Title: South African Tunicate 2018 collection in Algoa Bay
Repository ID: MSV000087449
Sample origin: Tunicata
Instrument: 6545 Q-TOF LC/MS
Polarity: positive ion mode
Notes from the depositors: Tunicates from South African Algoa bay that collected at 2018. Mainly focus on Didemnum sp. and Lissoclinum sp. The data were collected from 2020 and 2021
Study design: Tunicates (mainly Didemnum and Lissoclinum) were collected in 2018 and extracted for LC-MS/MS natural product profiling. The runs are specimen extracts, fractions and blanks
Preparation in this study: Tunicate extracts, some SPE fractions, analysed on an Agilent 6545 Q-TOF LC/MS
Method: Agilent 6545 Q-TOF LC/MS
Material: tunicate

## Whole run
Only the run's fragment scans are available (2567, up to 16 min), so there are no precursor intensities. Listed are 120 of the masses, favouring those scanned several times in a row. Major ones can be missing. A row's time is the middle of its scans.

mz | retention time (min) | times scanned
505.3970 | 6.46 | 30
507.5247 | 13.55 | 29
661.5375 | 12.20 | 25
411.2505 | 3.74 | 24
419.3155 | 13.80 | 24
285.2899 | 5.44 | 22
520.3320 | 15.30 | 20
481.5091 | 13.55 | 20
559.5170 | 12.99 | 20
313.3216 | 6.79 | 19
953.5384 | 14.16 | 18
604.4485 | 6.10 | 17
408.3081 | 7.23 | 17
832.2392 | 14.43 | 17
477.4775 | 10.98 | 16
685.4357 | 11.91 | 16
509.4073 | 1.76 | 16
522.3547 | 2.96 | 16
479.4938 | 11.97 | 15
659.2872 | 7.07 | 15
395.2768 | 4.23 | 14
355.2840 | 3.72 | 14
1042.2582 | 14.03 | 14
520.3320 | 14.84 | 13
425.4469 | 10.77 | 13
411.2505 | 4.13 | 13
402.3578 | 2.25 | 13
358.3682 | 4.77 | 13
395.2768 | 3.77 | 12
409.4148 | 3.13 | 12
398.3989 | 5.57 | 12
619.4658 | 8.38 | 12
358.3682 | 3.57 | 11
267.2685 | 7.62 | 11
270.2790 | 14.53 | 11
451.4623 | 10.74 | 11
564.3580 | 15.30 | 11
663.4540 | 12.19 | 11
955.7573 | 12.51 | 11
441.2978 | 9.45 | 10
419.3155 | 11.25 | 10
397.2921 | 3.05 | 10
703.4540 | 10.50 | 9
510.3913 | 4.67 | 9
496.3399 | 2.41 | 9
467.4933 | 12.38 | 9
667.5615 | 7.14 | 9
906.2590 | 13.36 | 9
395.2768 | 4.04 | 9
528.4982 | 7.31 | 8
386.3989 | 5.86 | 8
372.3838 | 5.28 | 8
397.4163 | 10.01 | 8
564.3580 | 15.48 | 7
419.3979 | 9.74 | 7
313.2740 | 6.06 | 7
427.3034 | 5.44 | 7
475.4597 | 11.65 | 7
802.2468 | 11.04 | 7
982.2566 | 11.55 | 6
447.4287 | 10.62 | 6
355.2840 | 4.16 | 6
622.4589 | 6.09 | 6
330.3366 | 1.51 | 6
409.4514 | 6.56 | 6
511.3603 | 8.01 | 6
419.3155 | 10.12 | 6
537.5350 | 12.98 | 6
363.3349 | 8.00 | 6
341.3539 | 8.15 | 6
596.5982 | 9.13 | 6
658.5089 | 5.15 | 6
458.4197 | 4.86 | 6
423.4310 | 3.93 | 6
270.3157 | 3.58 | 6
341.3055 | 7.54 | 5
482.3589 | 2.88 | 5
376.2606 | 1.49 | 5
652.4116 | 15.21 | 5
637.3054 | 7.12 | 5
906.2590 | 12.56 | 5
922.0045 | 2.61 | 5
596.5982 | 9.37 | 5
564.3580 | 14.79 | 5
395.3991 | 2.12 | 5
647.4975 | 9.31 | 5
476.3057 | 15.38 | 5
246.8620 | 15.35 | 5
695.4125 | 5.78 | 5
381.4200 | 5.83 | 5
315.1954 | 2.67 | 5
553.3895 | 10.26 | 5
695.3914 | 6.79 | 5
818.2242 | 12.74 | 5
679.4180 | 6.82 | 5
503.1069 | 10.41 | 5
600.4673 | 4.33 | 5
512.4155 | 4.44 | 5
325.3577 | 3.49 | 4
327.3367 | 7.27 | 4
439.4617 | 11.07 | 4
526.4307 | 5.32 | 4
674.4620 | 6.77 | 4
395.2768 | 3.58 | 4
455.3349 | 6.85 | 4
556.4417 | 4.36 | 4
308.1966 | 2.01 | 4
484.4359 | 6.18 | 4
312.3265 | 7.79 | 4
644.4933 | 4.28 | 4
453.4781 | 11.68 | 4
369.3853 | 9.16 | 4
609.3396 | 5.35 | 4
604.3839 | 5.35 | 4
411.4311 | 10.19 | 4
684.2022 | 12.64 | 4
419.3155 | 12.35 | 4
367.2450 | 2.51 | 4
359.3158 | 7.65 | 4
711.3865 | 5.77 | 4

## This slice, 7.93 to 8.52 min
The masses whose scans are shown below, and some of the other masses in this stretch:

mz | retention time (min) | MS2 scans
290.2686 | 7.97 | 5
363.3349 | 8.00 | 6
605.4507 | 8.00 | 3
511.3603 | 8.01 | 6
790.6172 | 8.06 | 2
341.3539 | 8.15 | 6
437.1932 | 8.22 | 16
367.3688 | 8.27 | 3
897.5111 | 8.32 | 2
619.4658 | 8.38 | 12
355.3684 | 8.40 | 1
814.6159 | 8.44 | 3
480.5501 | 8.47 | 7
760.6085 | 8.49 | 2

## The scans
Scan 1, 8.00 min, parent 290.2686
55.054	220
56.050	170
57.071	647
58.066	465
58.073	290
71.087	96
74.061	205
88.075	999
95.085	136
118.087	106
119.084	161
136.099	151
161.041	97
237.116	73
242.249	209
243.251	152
Ion formula C16H36NO3+; adduct and structure open. Class: Organonitrogen compounds.
Assigned peaks:
119.084 C9H11+
118.087 C5H12NO2+ (C11H24O lost)
95.085 C7H11+
88.075 C4H10NO+
58.066 C3H8N+
57.071 C4H9+
56.050 C3H6N+
55.054 C4H7+

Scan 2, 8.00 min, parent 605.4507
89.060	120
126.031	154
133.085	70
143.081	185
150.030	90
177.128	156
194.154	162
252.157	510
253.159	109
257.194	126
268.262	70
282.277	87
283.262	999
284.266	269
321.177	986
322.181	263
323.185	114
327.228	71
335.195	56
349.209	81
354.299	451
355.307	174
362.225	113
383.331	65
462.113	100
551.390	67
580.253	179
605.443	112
By mass alone: 143.081 C6H11N2O2+, 89.060 C4H9O2+.

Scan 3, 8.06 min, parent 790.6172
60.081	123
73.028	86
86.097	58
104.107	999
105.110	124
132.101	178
Ion formula C47H84NO8+; adduct and structure open.
Assigned peaks:
132.101 C6H14NO2+
104.107 C5H14NO+
86.097 C5H12N+
73.028 C3H5O2+
60.081 C3H10N+

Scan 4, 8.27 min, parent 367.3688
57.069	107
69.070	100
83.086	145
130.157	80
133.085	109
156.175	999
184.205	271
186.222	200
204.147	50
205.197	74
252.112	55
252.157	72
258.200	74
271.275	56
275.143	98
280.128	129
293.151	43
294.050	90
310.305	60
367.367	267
Ion formula probably C23H47N2O+.
Assigned peaks:
367.367 C23H47N2O+ (precursor)
271.275 C16H35N2O+ (C7H12 lost)
186.222 C12H28N+ (C11H19NO lost)
184.205 C12H26N+ (C11H21NO lost)
156.175 C10H22N+
69.070 C5H9+
57.069 C4H9+

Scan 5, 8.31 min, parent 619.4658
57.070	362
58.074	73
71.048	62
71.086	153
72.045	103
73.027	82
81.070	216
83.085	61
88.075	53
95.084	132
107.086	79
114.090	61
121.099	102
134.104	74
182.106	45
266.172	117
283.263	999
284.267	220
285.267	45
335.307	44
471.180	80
C34H64N2NaO6+; most likely C34H64N2O6 as [M+Na]+. No structure assigned. A better scan would help confirm this.
Assigned peaks:
283.263 C18H35O2+
266.172 C13H25NNaO3+
95.084 C7H11+
88.075 C4H10NO+
83.085 C6H11+
81.070 C6H9+
73.027 C3H5O2+
71.086 C5H11+
71.048 C4H7O+
57.070 C4H9+

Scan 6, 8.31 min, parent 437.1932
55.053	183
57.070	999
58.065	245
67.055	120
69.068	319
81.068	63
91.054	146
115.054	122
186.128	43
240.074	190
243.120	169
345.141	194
Tentatively Eplerenone, COC(=O)C1CC2=CC(=O)CCC2(C)C23OC2CC2(C)C(CCC24CCC(=O)O4)C13 (C24H30O6, [M+Na]+). A better scan would help confirm this.
Assigned peaks:
243.120 C10H20NaO5+ (C14H10O lost)
240.074 C13H13NaO3+•
115.054 C9H7+
91.054 C7H7+
57.070 C4H9+
55.053 C4H7+
Candidates for C24H30O6 [M+Na]+, with the chance of each:
Eplerenone, COC(=O)C1CC2=CC(=O)CCC2(C)C23OC2CC2(C)C(CCC24CCC(=O)O4)C13 (0.52)
something else (0.48)

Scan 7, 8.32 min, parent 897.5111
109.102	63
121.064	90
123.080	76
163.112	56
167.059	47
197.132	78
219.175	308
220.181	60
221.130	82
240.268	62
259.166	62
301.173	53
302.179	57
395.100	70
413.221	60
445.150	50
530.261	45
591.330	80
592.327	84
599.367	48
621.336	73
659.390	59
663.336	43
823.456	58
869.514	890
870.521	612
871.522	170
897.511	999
Precursor loses CO to 869.514. By mass alone: 163.112 C11H15O+, 109.102 C8H13+.

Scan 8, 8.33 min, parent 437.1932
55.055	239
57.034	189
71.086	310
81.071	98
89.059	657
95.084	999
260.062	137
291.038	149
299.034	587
Ion formula probably C24H30NaO6+. A better scan would help confirm this.
Assigned peaks:
71.086 C5H11+
Candidates for C24H30O6 [M+Na]+, with the chance of each:
Eplerenone, COC(=O)C1CC2=CC(=O)CCC2(C)C23OC2CC2(C)C(CCC24CCC(=O)O4)C13 (0.30)
something else (0.70)

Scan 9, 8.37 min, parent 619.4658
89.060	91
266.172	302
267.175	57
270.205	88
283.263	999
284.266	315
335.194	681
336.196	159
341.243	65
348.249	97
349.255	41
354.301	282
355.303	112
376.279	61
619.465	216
C34H64N2NaO6+; most likely C34H64N2O6 as [M+Na]+. No structure assigned.
Assigned peaks:
619.465 C34H64N2NaO6+ (precursor)
354.301 C21H40NO3+
348.249 C19H35NNaO3+
335.194 C16H28N2NaO4+
283.263 C18H35O2+
266.172 C13H25NNaO3+

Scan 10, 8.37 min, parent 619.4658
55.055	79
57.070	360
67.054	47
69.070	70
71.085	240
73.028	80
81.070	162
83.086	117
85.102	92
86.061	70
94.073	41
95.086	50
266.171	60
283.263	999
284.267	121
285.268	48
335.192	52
C34H64N2NaO6+; most likely C34H64N2O6 as [M+Na]+. No structure assigned. A better scan would help confirm this.
Assigned peaks:
335.192 C16H28N2NaO4+
283.263 C18H35O2+
266.171 C13H25NNaO3+
95.086 C7H11+
86.061 C4H8NO+
85.102 C6H13+
83.086 C6H11+
81.070 C6H9+
73.028 C3H5O2+
71.085 C5H11+
69.070 C5H9+
67.054 C5H7+
57.070 C4H9+
55.055 C4H7+

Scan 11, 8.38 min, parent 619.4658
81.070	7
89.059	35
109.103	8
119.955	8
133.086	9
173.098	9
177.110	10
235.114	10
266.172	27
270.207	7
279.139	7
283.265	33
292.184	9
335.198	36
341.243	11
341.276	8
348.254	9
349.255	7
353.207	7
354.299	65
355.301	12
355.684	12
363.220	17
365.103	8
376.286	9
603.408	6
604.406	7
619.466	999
C34H64N2NaO6+; most likely C34H64N2O6 as [M+Na]+. No structure assigned. A better scan would help confirm this.
Assigned peaks:
619.466 C34H64N2NaO6+ (precursor)
354.299 C21H40NO3+
353.207 C18H29N2O5+
348.254 C21H34NO3+
341.276 C17H38N2NaO3+
270.207 C15H28NO3+
266.172 C13H25NNaO3+
81.070 C6H9+

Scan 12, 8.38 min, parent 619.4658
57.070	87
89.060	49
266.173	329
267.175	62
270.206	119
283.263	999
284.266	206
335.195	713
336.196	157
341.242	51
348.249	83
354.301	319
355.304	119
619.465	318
C34H64N2NaO6+; most likely C34H64N2O6 as [M+Na]+. No structure assigned.
Assigned peaks:
619.465 C34H64N2NaO6+ (precursor)
354.301 C21H40NO3+
348.249 C19H35NNaO3+
283.263 C18H35O2+
270.206 C15H28NO3+
266.173 C13H25NNaO3+
57.070 C4H9+

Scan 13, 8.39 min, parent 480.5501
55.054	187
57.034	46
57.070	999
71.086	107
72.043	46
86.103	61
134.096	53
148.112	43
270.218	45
Ion formula C33H70N+; adduct and structure open. Class: Organonitrogen compounds.
Assigned peaks:
71.086 C5H11+
57.070 C4H9+
55.054 C4H7+
Candidates for C33H69N [M+H]+, with the chance of each:
N-hexadecyl-N-methylhexadecan-1-amine, CCCCCCCCCCCCCCCCN(C)CCCCCCCCCCCCCCCC (0.14)
something else (0.86)

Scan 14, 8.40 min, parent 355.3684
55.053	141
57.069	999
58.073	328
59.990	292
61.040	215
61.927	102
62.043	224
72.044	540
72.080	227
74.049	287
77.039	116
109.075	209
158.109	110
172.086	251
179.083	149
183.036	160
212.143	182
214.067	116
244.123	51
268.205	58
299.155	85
Ion formula C22H47N2O+; adduct and structure open. A better scan would help confirm this.

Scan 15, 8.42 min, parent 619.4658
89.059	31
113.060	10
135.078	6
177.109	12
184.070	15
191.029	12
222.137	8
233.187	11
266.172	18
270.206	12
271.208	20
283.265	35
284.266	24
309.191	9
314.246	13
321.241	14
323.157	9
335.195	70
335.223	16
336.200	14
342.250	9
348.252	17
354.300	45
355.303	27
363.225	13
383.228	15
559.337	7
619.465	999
C34H64N2NaO6+; most likely C34H64N2O6 as [M+Na]+. No structure assigned. A better scan would help confirm this.
Assigned peaks:
619.465 C34H64N2NaO6+ (precursor)
363.225 C18H32N2NaO4+
354.300 C21H40NO3+
335.223 C23H29NO+•
335.195 C18H27N2O4+
323.157 C14H24N2NaO5+
270.206 C15H28NO3+
266.172 C13H25NNaO3+
191.029 C5H7N2O6+
135.078 C7H12NaO+
113.060 C6H9O2+

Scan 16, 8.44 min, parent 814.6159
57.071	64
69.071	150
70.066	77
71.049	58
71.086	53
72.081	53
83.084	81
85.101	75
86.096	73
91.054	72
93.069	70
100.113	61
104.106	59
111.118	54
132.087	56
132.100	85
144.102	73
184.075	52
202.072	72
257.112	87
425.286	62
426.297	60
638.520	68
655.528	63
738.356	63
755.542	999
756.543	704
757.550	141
Precursor loses C3H9N to 755.542. By mass alone: 144.102 C7H14NO2+, 104.106 C5H14NO+, 100.113 C6H14N+, 91.054 C7H7+, 86.096 C5H12N+, 85.101 C6H13+, 72.081 C4H10N+, 71.086 C5H11+.

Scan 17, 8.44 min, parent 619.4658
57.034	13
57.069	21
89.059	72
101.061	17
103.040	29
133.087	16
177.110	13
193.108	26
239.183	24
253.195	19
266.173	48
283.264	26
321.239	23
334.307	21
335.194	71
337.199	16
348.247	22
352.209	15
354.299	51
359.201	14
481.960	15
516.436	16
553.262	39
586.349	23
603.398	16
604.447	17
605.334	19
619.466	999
C34H64N2NaO6+; most likely C34H64N2O6 as [M+Na]+. No structure assigned. A better scan would help confirm this.
Assigned peaks:
619.466 C34H64N2NaO6+ (precursor)
516.436 C31H59NNaO3+ (C3H5NO3 lost)
352.209 C17H31NNaO5+
335.194 C16H28N2NaO4+
334.307 C20H41NNaO+
283.264 C18H35O2+
266.173 C13H25NNaO3+
253.195 C19H25+
193.108 C11H15NO2+•
57.069 C4H9+
57.034 C3H5O+

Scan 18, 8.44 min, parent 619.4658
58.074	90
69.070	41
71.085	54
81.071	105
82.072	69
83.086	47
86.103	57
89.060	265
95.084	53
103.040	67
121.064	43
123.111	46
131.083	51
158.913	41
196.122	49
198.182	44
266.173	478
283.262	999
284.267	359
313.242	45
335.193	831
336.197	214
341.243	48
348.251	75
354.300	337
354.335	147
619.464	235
C34H64N2NaO6+; most likely C34H64N2O6 as [M+Na]+. No structure assigned.
Assigned peaks:
619.464 C34H64N2NaO6+ (precursor)
354.335 C22H44NO2+
354.300 C21H40NO3+
335.193 C16H28N2NaO4+
283.262 C18H35O2+
121.064 C8H9O+
83.086 C6H11+
71.085 C5H11+
69.070 C5H9+

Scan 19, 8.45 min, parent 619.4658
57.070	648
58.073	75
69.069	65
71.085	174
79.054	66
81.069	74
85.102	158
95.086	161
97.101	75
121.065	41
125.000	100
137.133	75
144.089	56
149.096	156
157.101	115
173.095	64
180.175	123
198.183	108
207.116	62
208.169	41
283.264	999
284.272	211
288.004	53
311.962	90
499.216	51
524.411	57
C34H64N2NaO6+; most likely C34H64N2O6 as [M+Na]+. No structure assigned. A better scan would help confirm this.
Assigned peaks:
524.411 C34H54NO3+
283.264 C18H35O2+
208.169 C13H22NO+
207.116 C16H15+
180.175 C12H22N+
157.101 C12H13+
149.096 C10H13O+
121.065 C8H9O+
97.101 C7H13+
95.086 C7H11+
79.054 C6H7+
71.085 C5H11+
69.069 C5H9+
57.070 C4H9+

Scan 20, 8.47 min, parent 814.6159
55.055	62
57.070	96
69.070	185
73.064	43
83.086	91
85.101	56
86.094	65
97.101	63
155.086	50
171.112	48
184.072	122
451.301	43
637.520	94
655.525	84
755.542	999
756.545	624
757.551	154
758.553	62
Ion formula probably C47H85NNaO8+.
Assigned peaks:
755.542 C44H76NaO8+ (C3H9N lost)
451.301 C24H44NaO6+
155.086 C12H11+
97.101 C7H13+
85.101 C6H13+
83.086 C6H11+
73.064 C4H9O+
69.070 C5H9+
57.070 C4H9+
55.055 C4H7+

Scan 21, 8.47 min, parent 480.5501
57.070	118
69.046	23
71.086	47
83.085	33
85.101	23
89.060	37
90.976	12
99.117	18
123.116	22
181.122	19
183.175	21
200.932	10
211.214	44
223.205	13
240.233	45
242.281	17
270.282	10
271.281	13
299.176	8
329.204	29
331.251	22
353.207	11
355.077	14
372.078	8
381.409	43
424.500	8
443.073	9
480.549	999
Ion formula probably C33H70N+.

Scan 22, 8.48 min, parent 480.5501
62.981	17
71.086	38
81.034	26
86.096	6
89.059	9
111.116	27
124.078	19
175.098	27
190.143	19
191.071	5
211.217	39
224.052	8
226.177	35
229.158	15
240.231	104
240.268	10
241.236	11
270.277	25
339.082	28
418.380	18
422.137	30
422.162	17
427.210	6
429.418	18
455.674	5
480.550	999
Ion formula probably C33H70N+.

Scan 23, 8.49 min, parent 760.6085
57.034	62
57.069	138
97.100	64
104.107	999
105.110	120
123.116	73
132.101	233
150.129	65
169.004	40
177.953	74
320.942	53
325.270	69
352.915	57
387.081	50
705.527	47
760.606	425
Ion formula probably C46H82NO7+.
Assigned peaks:
760.606 C46H82NO7+ (precursor)
132.101 C6H14NO2+
123.116 C9H15+
104.107 C5H14NO+
97.100 C7H13+
57.069 C4H9+
57.034 C3H5O+

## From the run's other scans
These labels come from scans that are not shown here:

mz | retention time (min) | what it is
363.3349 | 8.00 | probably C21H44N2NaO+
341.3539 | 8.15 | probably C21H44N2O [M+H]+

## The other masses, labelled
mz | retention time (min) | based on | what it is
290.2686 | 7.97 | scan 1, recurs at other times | C16H36NO3+ (perhaps background, or a peak's tail)
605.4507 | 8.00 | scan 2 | no label
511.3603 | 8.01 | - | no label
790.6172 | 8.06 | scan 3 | C47H84NO8+
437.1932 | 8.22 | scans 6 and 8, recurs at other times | tentatively Eplerenone, C24H30O6 [M+Na]+ (perhaps background, or a peak's tail)
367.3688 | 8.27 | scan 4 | tentatively C23H47N2O+
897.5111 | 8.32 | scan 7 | no label
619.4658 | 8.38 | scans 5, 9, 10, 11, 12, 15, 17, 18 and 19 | probably C34H64N2O6 [M+Na]+
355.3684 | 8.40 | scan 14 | probably C22H47N2O+
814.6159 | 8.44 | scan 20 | tentatively C47H85NNaO8+
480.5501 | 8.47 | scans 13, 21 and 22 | C33H70N+
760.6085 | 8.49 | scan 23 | tentatively C46H82NO7+